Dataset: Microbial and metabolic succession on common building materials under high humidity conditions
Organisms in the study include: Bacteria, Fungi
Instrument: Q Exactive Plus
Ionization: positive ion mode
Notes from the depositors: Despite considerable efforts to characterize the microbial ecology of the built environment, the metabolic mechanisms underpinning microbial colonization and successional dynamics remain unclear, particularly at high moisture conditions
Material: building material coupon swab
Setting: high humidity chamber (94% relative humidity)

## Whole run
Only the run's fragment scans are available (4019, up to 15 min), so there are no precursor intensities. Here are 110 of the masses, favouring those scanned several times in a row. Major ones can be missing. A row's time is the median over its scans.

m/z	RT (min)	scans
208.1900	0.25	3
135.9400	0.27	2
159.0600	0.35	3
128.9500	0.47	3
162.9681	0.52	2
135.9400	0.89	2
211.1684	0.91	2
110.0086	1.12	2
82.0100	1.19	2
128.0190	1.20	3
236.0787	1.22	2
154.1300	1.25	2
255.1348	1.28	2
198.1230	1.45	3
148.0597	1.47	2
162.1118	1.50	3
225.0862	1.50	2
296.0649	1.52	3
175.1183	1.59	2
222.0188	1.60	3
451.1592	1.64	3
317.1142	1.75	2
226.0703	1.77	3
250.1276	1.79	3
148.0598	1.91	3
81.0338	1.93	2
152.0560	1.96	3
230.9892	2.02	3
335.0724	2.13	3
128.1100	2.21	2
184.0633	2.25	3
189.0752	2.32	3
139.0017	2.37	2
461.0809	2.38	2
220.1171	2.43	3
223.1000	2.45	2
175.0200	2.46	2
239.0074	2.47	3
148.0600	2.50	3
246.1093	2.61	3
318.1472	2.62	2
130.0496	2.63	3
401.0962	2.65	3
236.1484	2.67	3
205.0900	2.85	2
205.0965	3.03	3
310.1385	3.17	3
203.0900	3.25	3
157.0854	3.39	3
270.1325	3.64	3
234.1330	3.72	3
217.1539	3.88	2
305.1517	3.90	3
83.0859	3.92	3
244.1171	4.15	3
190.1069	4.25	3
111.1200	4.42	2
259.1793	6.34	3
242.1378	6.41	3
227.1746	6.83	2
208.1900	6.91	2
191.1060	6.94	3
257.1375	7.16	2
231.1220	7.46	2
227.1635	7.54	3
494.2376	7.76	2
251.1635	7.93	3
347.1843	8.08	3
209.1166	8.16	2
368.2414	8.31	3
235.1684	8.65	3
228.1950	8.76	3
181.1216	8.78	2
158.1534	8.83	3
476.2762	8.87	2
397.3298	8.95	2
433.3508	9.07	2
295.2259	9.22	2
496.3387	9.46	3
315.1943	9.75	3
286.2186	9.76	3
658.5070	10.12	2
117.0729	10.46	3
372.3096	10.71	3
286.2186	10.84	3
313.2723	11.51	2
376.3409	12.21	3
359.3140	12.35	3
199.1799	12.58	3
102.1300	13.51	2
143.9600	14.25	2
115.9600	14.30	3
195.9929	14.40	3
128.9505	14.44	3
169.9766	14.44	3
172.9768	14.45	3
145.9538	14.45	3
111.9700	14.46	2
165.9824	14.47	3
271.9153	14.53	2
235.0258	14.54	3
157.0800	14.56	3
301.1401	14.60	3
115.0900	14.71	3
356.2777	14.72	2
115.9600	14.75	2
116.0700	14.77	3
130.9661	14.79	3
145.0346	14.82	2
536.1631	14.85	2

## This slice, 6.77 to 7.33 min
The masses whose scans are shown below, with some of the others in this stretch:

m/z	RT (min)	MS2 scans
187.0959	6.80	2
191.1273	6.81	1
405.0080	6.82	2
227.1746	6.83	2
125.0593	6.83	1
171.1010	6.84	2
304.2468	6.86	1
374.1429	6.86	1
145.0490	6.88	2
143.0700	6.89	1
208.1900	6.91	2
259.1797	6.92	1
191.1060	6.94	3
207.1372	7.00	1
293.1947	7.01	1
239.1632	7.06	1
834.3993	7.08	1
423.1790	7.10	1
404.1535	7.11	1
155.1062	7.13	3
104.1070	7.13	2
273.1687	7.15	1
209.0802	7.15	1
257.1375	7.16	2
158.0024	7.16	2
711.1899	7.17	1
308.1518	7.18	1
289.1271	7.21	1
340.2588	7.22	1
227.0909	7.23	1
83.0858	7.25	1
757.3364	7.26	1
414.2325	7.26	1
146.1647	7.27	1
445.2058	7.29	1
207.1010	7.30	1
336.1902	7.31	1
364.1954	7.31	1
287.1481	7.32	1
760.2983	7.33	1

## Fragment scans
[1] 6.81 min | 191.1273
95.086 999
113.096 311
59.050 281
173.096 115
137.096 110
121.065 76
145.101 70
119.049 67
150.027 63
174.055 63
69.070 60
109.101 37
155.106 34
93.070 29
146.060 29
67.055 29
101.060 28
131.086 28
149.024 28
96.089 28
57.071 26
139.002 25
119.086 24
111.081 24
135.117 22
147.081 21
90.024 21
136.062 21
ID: C9H19O4+; most likely C9H18O4 as [M+H]+. No structure assigned.
Peak formulas, by exact mass: 59.050 C3H7O+; 69.070 C5H9+; 95.086 C7H11+; 113.096 C7H13O+ (loss of C2H6O3); 121.065 C8H9O+; 137.096 C9H13O+ (loss of 3 H2O)
Candidates for C9H18O4 [M+H]+, with the chance of each: 3,9-dihydroxynonanoic acid, O=C(O)CC(O)CCCCCCO, p=8%; 3,5-dihydroxy-6-methyloctanoic acid, CCC(C)C(O)CC(O)CC(=O)O, p=7%; something else, p=85%

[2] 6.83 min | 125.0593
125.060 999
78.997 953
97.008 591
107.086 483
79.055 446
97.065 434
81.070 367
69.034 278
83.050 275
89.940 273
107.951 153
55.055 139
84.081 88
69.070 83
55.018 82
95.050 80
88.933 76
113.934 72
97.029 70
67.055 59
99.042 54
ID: The ion is C7H9O2+.

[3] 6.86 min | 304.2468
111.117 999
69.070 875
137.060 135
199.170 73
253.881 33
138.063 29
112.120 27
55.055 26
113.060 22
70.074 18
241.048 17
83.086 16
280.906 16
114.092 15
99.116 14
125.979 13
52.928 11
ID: The ion is C16H34NO4+.
Peak formulas, by exact mass: 69.070 C5H9+; 111.117 C8H15+; 137.060 C8H9O2+; 199.170 C12H23O2+

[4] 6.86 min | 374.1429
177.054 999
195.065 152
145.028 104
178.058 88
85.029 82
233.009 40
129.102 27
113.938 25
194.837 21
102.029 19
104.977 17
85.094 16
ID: [M+NH4]+ of C16H20O9; a weak lead is COc1cc(C=CC(=O)O)ccc1OC1OC(CO)C(O)C(O)C1O or something close to it. Likely class: Organooxygen compounds.
Peak formulas, by exact mass: 85.029 C4H5O2+; 145.028 C9H5O2+; 177.054 C10H9O3+; 195.065 C10H11O4+

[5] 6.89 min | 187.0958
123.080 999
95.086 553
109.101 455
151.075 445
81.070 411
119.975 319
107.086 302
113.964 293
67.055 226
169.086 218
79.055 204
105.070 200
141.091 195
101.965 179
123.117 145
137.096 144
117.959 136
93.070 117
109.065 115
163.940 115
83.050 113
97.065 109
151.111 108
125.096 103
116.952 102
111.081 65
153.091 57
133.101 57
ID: The ion is C9H15O4+.
Peak formulas, by exact mass: 67.055 C5H7+; 79.055 C6H7+; 81.070 C6H9+; 83.050 C5H7O+; 93.070 C7H9+ (loss of C2H6O4); 95.086 C7H11+ (loss of C2H4O4); 97.065 C6H9O+ (loss of C3H6O3); 105.070 C8H9+; 107.086 C8H11+ (loss of CH4O4); 109.065 C7H9O+ (loss of C2H6O3); 109.101 C8H13+ (loss of CH2O4); 111.081 C7H11O+ (loss of C2H4O3); 123.080 C8H11O+ (loss of CH2O2 + H2O); 125.096 C8H13O+ (loss of CH2O3); 141.091 C8H13O2+ (loss of CH2O2); 151.075 C9H11O2+ (loss of 2 H2O); 169.086 C9H13O3+ (loss of H2O)

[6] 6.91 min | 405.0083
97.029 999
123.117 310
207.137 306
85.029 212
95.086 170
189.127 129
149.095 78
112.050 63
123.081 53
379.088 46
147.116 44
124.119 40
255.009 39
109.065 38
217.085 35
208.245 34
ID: [M+H]+ of C9H14N2O12P2; best candidate, uncertain: Uridine 5'-diphosphate, O=c1ccn(C2OC(COP(=O)(O)OP(=O)(O)O)C(O)C2O)c(=O)[nH]1. Likely class: Pyrimidine nucleotides. This scan alone may not settle the call.
Peak formulas, by exact mass: 85.029 C4H5O2+; 95.086 C7H11+; 97.029 C5H5O2+; 123.081 C8H11O+; 123.117 C9H15+
Candidates for C9H14N2O12P2 [M+H]+, with the chance of each: Uridine 5'-diphosphate, O=c1ccn(C2OC(COP(=O)(O)OP(=O)(O)O)C(O)C2O)c(=O)[nH]1, p=58%; O=c1ccn(C2OC(COP(=O)(O)O)C(OP(=O)(O)O)C2O)c(=O)[nH]1, p=7%; O=c1cc(P(=O)(O)O)n(C2OC(COP(=O)(O)O)C(O)C2O)c(=O)[nH]1, p=3%; something else, p=32%

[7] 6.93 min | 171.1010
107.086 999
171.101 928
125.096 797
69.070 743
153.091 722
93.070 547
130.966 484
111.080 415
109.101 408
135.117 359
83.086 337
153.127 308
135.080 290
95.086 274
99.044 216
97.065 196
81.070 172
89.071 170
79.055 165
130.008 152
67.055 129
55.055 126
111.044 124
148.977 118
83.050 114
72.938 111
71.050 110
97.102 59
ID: C9H15O3+; most likely C9H14O3 as [M+H]+. No structure assigned.
Peak formulas, by exact mass: 55.055 C4H7+; 67.055 C5H7+; 69.070 C5H9+; 71.050 C4H7O+; 79.055 C6H7+ (loss of C3H8O3); 81.070 C6H9+ (loss of C3H6O3); 83.050 C5H7O+ (loss of C4H8O2); 83.086 C6H11+ (loss of C3H4O3); 93.070 C7H9+ (loss of C2H6O3); 95.086 C7H11+ (loss of C2H4O3); 97.065 C6H9O+ (loss of C3H6O2); 97.102 C7H13+ (loss of C2H2O3); 99.044 C5H7O2+ (loss of C4H8O); 107.086 C8H11+ (loss of CH2O2 + H2O); 109.101 C8H13+ (loss of CH2O3); 111.044 C6H7O2+ (loss of C3H8O); 111.080 C7H11O+ (loss of C2H4O2); 125.096 C8H13O+ (loss of CH2O2); 135.080 C9H11O+ (loss of 2 H2O); 153.091 C9H13O2+ (loss of H2O); 171.101 C9H15O3+ precursor
Candidates for C9H14O3 [M+H]+, with the chance of each: 4-hydroxybut-2-enyl 2-methylbut-2-enoate, CC=C(C)C(=O)OCC=CCO, p=19%; Myrotheciumone A, CC1C2CC(=O)OC2CC1(C)O, p=5%; something else, p=76%

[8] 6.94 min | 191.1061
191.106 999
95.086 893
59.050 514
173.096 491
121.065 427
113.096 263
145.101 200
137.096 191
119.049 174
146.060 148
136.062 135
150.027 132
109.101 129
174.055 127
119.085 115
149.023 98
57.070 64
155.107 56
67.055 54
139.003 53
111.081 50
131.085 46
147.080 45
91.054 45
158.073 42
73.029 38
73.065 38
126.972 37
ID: The ion is C12H15O2+.
Peak formulas, by exact mass: 57.070 C4H9+; 59.050 C3H7O+; 67.055 C5H7+; 73.029 C3H5O2+; 73.065 C4H9O+; 91.054 C7H7+; 95.086 C7H11+ (loss of C5H4O2); 109.101 C8H13+ (loss of C4H2O2); 111.081 C7H11O+ (loss of C5H4O); 119.049 C8H7O+ (loss of C4H8O); 119.085 C9H11+ (loss of C3H4O2); 121.065 C8H9O+ (loss of C4H6O); 131.085 C10H11+ (loss of C2H4O2); 137.096 C9H13O+ (loss of C3H2O); 145.101 C11H13+ (loss of CH2O2); 147.080 C10H11O+ (loss of C2H4O); 173.096 C12H13O+ (loss of H2O); 191.106 C12H15O2+ precursor

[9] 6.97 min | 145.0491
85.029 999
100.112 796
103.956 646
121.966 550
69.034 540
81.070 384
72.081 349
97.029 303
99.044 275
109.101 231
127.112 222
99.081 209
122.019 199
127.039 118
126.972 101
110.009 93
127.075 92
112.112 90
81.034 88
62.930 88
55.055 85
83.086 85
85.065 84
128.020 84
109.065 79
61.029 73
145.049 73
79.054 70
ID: The ion is C6H9O4+. Much of the strong signal is not assigned to this ion.

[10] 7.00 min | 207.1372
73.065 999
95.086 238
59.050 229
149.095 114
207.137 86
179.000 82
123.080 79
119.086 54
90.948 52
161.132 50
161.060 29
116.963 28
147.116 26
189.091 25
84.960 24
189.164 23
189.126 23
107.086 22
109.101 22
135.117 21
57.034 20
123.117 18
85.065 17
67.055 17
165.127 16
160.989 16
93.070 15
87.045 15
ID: The ion is C13H19O2+.
Peak formulas, by exact mass: 59.050 C3H7O+; 73.065 C4H9O+; 95.086 C7H11+; 119.086 C9H11+ (loss of C4H8O2); 123.080 C8H11O+ (loss of C5H8O); 149.095 C10H13O+ (loss of C3H6O); 161.132 C12H17+ (loss of CH2O2); 207.137 C13H19O2+ precursor

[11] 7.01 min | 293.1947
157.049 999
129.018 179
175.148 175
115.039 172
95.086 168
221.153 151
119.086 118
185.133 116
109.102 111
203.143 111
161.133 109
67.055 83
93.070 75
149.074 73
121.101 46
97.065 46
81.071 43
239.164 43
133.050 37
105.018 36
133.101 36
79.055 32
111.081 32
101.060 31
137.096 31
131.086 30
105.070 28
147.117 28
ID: Small ions: 161.133 C12H17+, 119.086 C9H11+, 109.102 C8H13+, 95.086 C7H11+, 93.070 C7H9+, 67.055 C5H7+. Formula: undetermined. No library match.

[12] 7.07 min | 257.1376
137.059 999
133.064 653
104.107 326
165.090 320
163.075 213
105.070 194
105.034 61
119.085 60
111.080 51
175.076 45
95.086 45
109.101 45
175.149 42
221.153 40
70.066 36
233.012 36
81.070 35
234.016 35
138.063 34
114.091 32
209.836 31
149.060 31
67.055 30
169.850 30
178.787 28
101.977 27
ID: C13H21O5+; most likely C13H20O5 as [M+H]+. No structure assigned.
Peak formulas, by exact mass: 95.086 C7H11+; 105.034 C7H5O+; 105.070 C8H9+; 109.101 C8H13+; 111.080 C7H11O+; 119.085 C9H11+; 133.064 C9H9O+; 137.059 C8H9O2+; 163.075 C10H11O2+; 165.090 C10H13O2+ (loss of C3H8O3); 175.076 C11H11O2+
Candidates for C13H20O5 [M+H]+, with the chance of each: 2-[4-(3-Hydroxypropyl)-2-methoxyphenoxy]-1,3-propanediol, COc1cc(CCCO)ccc1OC(CO)CO, p=13%; something else, p=87%

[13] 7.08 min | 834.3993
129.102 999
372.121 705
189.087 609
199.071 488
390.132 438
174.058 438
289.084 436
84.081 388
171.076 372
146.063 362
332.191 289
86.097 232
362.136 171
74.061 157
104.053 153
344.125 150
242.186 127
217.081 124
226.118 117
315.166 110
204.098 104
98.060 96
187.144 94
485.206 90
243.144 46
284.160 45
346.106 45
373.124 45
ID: Small ions: 171.076 C7H11N2O3+, 129.102 C6H13N2O+, 98.060 C5H8NO+, 86.097 C5H12N+, 84.081 C5H10N+, 74.061 C3H8NO+. Often a marker: 86.097 (leucine or isoleucine immonium), 84.081 (lysine or pipecolate immonium); isomers are possible. Formula: undetermined. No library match.

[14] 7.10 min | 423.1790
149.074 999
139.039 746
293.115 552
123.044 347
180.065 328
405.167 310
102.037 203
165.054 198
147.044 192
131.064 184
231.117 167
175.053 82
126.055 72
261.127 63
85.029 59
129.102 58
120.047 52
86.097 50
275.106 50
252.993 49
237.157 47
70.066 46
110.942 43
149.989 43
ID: C17H31N2O8S+; most likely C17H30N2O8S as [M+H]+. No structure assigned.
Peak formulas, by exact mass: 70.066 C4H8N+; 85.029 C4H5O2+; 86.097 C5H12N+; 102.037 C4H8NS+; 120.047 C4H10NOS+; 123.044 C7H7O2+; 126.055 C6H8NO2+; 129.102 C6H13N2O+; 131.064 C5H11N2S+; 139.039 C7H7O3+; 147.044 C9H7O2+; 149.074 C5H13N2OS+; 165.054 C9H9O3+; 175.053 C6H11N2O2S+; 180.065 C9H10NO3+; 231.117 C10H19N2O2S+; 261.127 C11H21N2O3S+; 275.106 C11H19N2O4S+; 293.115 C11H21N2O5S+; 405.167 C17H29N2O7S+ (loss of H2O)
Candidates for C17H30N2O8S [M+H]+, with the chance of each: CC(C)(CO)C(O)C(=O)NCCC(=O)NCCSC(=O)CC(O)CCC(=O)O, p=11%; CC(O)(CC(=O)O)CC(=O)SCCNC(=O)CCNC(=O)C(O)C(C)(C)CO (in silico), p=5%; something else, p=84%

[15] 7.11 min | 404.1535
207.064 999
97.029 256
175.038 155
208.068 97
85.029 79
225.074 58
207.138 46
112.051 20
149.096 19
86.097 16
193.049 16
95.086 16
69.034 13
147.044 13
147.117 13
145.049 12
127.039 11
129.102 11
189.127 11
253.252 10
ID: [M+NH4]+ of C17H22O10; a weak lead is Sinapic acid O-glucoside, COc1cc(C=CC(=O)O)cc(OC)c1OC1OC(CO)C(O)C(O)C1O or something close to it. Likely class: Organooxygen compounds.
Peak formulas, by exact mass: 85.029 C4H5O2+; 97.029 C5H5O2+; 175.038 C10H7O3+; 207.064 C11H11O4+; 207.138 C13H19O2+; 225.074 C11H13O5+
Candidates for C17H22O10 [M+NH4]+, with the chance of each: Sinapic acid O-glucoside, COc1cc(C=CC(=O)O)cc(OC)c1OC1OC(CO)C(O)C(O)C1O, p=44%; Sinapoylhexoside, COc1cc(C=CC(=O)OC2OC(CO)C(O)C(O)C2O)cc(OC)c1O, p=40%; something else, p=16%

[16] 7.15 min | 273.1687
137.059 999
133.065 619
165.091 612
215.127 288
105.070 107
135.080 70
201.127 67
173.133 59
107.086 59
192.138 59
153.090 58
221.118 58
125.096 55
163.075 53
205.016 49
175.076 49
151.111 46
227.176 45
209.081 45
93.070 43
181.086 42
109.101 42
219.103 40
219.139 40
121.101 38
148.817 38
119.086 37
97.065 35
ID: Formula candidates: C14H25O5+ 0.55. If right, neutral C14H24O5, [M+H]+. Under C14H25O5+: assigned ions: 221.118 C13H17O3+, 219.139 C14H19O2+, 215.127 C11H19O4+, 201.127 C14H17O+, 175.076 C11H11O2+, 173.133 C13H17+, 153.090 C9H13O2+, 151.111 C10H15O+, 137.059 C8H9O2+, 135.080 C9H11O+, 133.065 C9H9O+, 125.096 C8H13O+, 109.101 C8H13+, 107.086 C8H11+, 105.070 C8H9+, 93.070 C7H9+. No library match.

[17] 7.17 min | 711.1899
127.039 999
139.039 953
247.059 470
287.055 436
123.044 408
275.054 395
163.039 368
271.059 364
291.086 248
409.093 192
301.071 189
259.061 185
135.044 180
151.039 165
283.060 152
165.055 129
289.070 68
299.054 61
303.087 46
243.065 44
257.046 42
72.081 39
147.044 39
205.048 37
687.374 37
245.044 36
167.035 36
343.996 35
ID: C35H35O16+; most likely C35H34O16 as [M+H]+. No structure assigned.
Peak formulas, by exact mass: 123.044 C7H7O2+; 127.039 C6H7O3+; 135.044 C8H7O2+; 139.039 C7H7O3+; 151.039 C8H7O3+; 163.039 C9H7O3+; 165.055 C9H9O3+; 243.065 C14H11O4+; 247.059 C13H11O5+; 259.061 C14H11O5+; 271.059 C15H11O5+; 275.054 C14H11O6+; 283.060 C16H11O5+; 287.055 C15H11O6+; 289.070 C15H13O6+; 291.086 C15H15O6+; 299.054 C16H11O6+; 301.071 C16H13O6+; 303.087 C16H15O6+; 409.093 C22H17O8+
Candidates for C35H34O16 [M+H]+, with the chance of each: Oc1cc(O)c2c(c1)OC(c1ccc(O)c(O)c1)C(OC1OCC(O)C(O)C1O)C2c1c(O)cc(O)c2c1OC(c1ccc(O)c(O)c1)C(O)C2 (in silico), p=16%; Oc1cc(O)c2c(c1)OC(c1ccc(O)c(O)c1)C(O)C2c1c(OC2OCC(O)C(O)C2O)cc(O)c2c1OC(c1ccc(O)c(O)c1)C(O)C2, p=6%; something else, p=78%

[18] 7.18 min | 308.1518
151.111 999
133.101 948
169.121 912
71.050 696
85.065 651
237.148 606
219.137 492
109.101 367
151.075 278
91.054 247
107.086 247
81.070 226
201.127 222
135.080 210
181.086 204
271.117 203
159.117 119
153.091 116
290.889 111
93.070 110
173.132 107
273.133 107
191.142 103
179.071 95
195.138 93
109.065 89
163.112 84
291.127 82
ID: The ion is C13H26NO5S+.
Peak formulas, by exact mass: 71.050 C4H7O+; 81.070 C6H9+; 85.065 C5H9O+; 91.054 C7H7+; 93.070 C7H9+; 107.086 C8H11+; 109.065 C7H9O+; 109.101 C8H13+; 133.101 C10H13+; 135.080 C9H11O+; 151.075 C9H11O2+; 151.111 C10H15O+; 153.091 C9H13O2+; 159.117 C12H15+; 163.112 C11H15O+; 169.121 C10H17O2+; 181.086 C10H13O3+; 195.138 C12H19O2+; 291.127 C13H23O5S+ (loss of NH3)

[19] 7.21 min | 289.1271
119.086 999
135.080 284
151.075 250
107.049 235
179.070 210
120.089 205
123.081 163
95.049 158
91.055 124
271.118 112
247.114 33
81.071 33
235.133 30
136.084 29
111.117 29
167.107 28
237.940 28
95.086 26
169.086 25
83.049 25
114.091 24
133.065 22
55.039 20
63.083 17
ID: C13H21O7+; most likely C13H20O7 as [M+H]+. No structure assigned.
Peak formulas, by exact mass: 91.055 C7H7+; 95.049 C6H7O+; 107.049 C7H7O+; 119.086 C9H11+; 123.081 C8H11O+; 135.080 C9H11O+; 151.075 C9H11O2+; 179.070 C10H11O3+; 271.118 C13H19O6+ (loss of H2O)
Candidates for C13H20O7 [M+H]+, with the chance of each: COC(=O)C1=C2CC(O)C(C)(O)C2C(OC)OC1OC, p=10%; something else, p=90%

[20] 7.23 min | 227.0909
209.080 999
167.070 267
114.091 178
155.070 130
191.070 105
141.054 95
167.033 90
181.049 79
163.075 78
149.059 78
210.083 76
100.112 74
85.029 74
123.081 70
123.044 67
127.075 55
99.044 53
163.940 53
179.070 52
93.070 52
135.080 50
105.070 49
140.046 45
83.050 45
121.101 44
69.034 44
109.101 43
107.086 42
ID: C11H15O5+; most likely C11H14O5 as [M+H]+. No structure assigned.
Peak formulas, by exact mass: 69.034 C4H5O+; 83.050 C5H7O+; 85.029 C4H5O2+; 93.070 C7H9+; 99.044 C5H7O2+; 105.070 C8H9+; 107.086 C8H11+; 109.101 C8H13+; 121.101 C9H13+; 123.044 C7H7O2+; 123.081 C8H11O+; 127.075 C7H11O2+; 135.080 C9H11O+ (loss of C2H4O4); 141.054 C7H9O3+ (loss of C4H6O2); 149.059 C9H9O2+ (loss of C2H6O3); 155.070 C8H11O3+ (loss of C3H4O2); 163.075 C10H11O2+ (loss of CH2O2 + H2O); 167.033 C8H7O4+ (loss of C3H8O); 167.070 C9H11O3+ (loss of C2H4O2); 179.070 C10H11O3+ (loss of CH4O2); 181.049 C9H9O4+ (loss of C2H6O); 191.070 C11H11O3+ (loss of 2 H2O); 209.080 C11H13O4+ (loss of H2O)

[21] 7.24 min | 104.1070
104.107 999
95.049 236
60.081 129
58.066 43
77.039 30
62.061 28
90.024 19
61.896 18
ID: Tentative composition C5H14NO+.

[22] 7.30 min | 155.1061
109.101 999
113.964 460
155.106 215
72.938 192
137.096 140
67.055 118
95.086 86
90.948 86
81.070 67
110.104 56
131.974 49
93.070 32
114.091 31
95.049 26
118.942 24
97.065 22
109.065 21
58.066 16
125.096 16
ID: The ion is C9H15O2+. May be an in-source fragment.
Peak formulas, by exact mass: 67.055 C5H7+ (loss of C4H8O2); 81.070 C6H9+ (loss of C3H6O2); 95.086 C7H11+ (loss of C2H4O2); 109.101 C8H13+ (loss of CH2O2); 137.096 C9H13O+ (loss of H2O); 155.106 C9H15O2+ precursor

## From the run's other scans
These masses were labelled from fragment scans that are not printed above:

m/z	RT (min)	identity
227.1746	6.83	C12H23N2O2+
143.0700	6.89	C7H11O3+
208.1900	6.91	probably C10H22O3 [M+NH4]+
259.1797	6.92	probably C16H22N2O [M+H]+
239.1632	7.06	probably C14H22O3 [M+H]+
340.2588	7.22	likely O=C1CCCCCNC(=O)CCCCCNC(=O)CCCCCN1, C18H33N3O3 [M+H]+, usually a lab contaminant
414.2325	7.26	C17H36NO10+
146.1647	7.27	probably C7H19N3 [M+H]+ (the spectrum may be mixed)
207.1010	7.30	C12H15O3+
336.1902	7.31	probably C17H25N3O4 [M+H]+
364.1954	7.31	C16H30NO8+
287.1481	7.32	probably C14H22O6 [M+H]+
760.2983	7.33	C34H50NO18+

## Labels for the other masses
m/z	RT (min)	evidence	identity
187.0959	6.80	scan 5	C9H15O4+
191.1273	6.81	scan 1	probably C9H18O4 [M+H]+
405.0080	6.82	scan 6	tentatively Uridine 5'-diphosphate, C9H14N2O12P2 [M+H]+
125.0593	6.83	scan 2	probably C7H9O2+
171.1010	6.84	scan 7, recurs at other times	probably C9H14O3 [M+H]+ (perhaps background, or a peak's tail)
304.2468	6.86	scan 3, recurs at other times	C16H34NO4+ (perhaps background, or a peak's tail)
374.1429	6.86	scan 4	tentatively COc1cc(C=CC(=O)O)ccc1OC1OC(CO)C(O)C(O)C1O or an isomer, C16H20O9 [M+NH4]+
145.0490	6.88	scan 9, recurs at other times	probably C6H9O4+ (the spectrum may be mixed) (perhaps background, or a peak's tail)
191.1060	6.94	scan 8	C12H15O2+
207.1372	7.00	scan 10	C13H19O2+
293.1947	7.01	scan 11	no label
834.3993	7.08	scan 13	no label
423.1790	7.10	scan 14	probably C17H30N2O8S [M+H]+
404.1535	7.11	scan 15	tentatively Sinapic acid O-glucoside or an isomer, C17H22O10 [M+NH4]+
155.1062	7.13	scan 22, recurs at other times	C9H15O2+ (perhaps background, or a peak's tail)
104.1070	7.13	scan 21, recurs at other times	tentatively C5H14NO+ (perhaps background, or a peak's tail)
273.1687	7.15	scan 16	no label
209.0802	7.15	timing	probably [M+H-H2O]+ of the molecule that gives 227.0909 (C11H14O5)
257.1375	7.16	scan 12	probably C13H20O5 [M+H]+
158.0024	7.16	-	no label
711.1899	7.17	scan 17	probably C35H34O16 [M+H]+
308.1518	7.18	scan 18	C13H26NO5S+
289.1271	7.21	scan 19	probably C13H20O7 [M+H]+
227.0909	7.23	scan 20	probably C11H14O5 [M+H]+
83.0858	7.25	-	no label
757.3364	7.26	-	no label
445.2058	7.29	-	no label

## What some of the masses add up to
- At 7.23 min, 2 masses probably come from one molecule, C11H14O5: 227.0909 [M+H]+ and 209.0802 [M+H-H2O]+.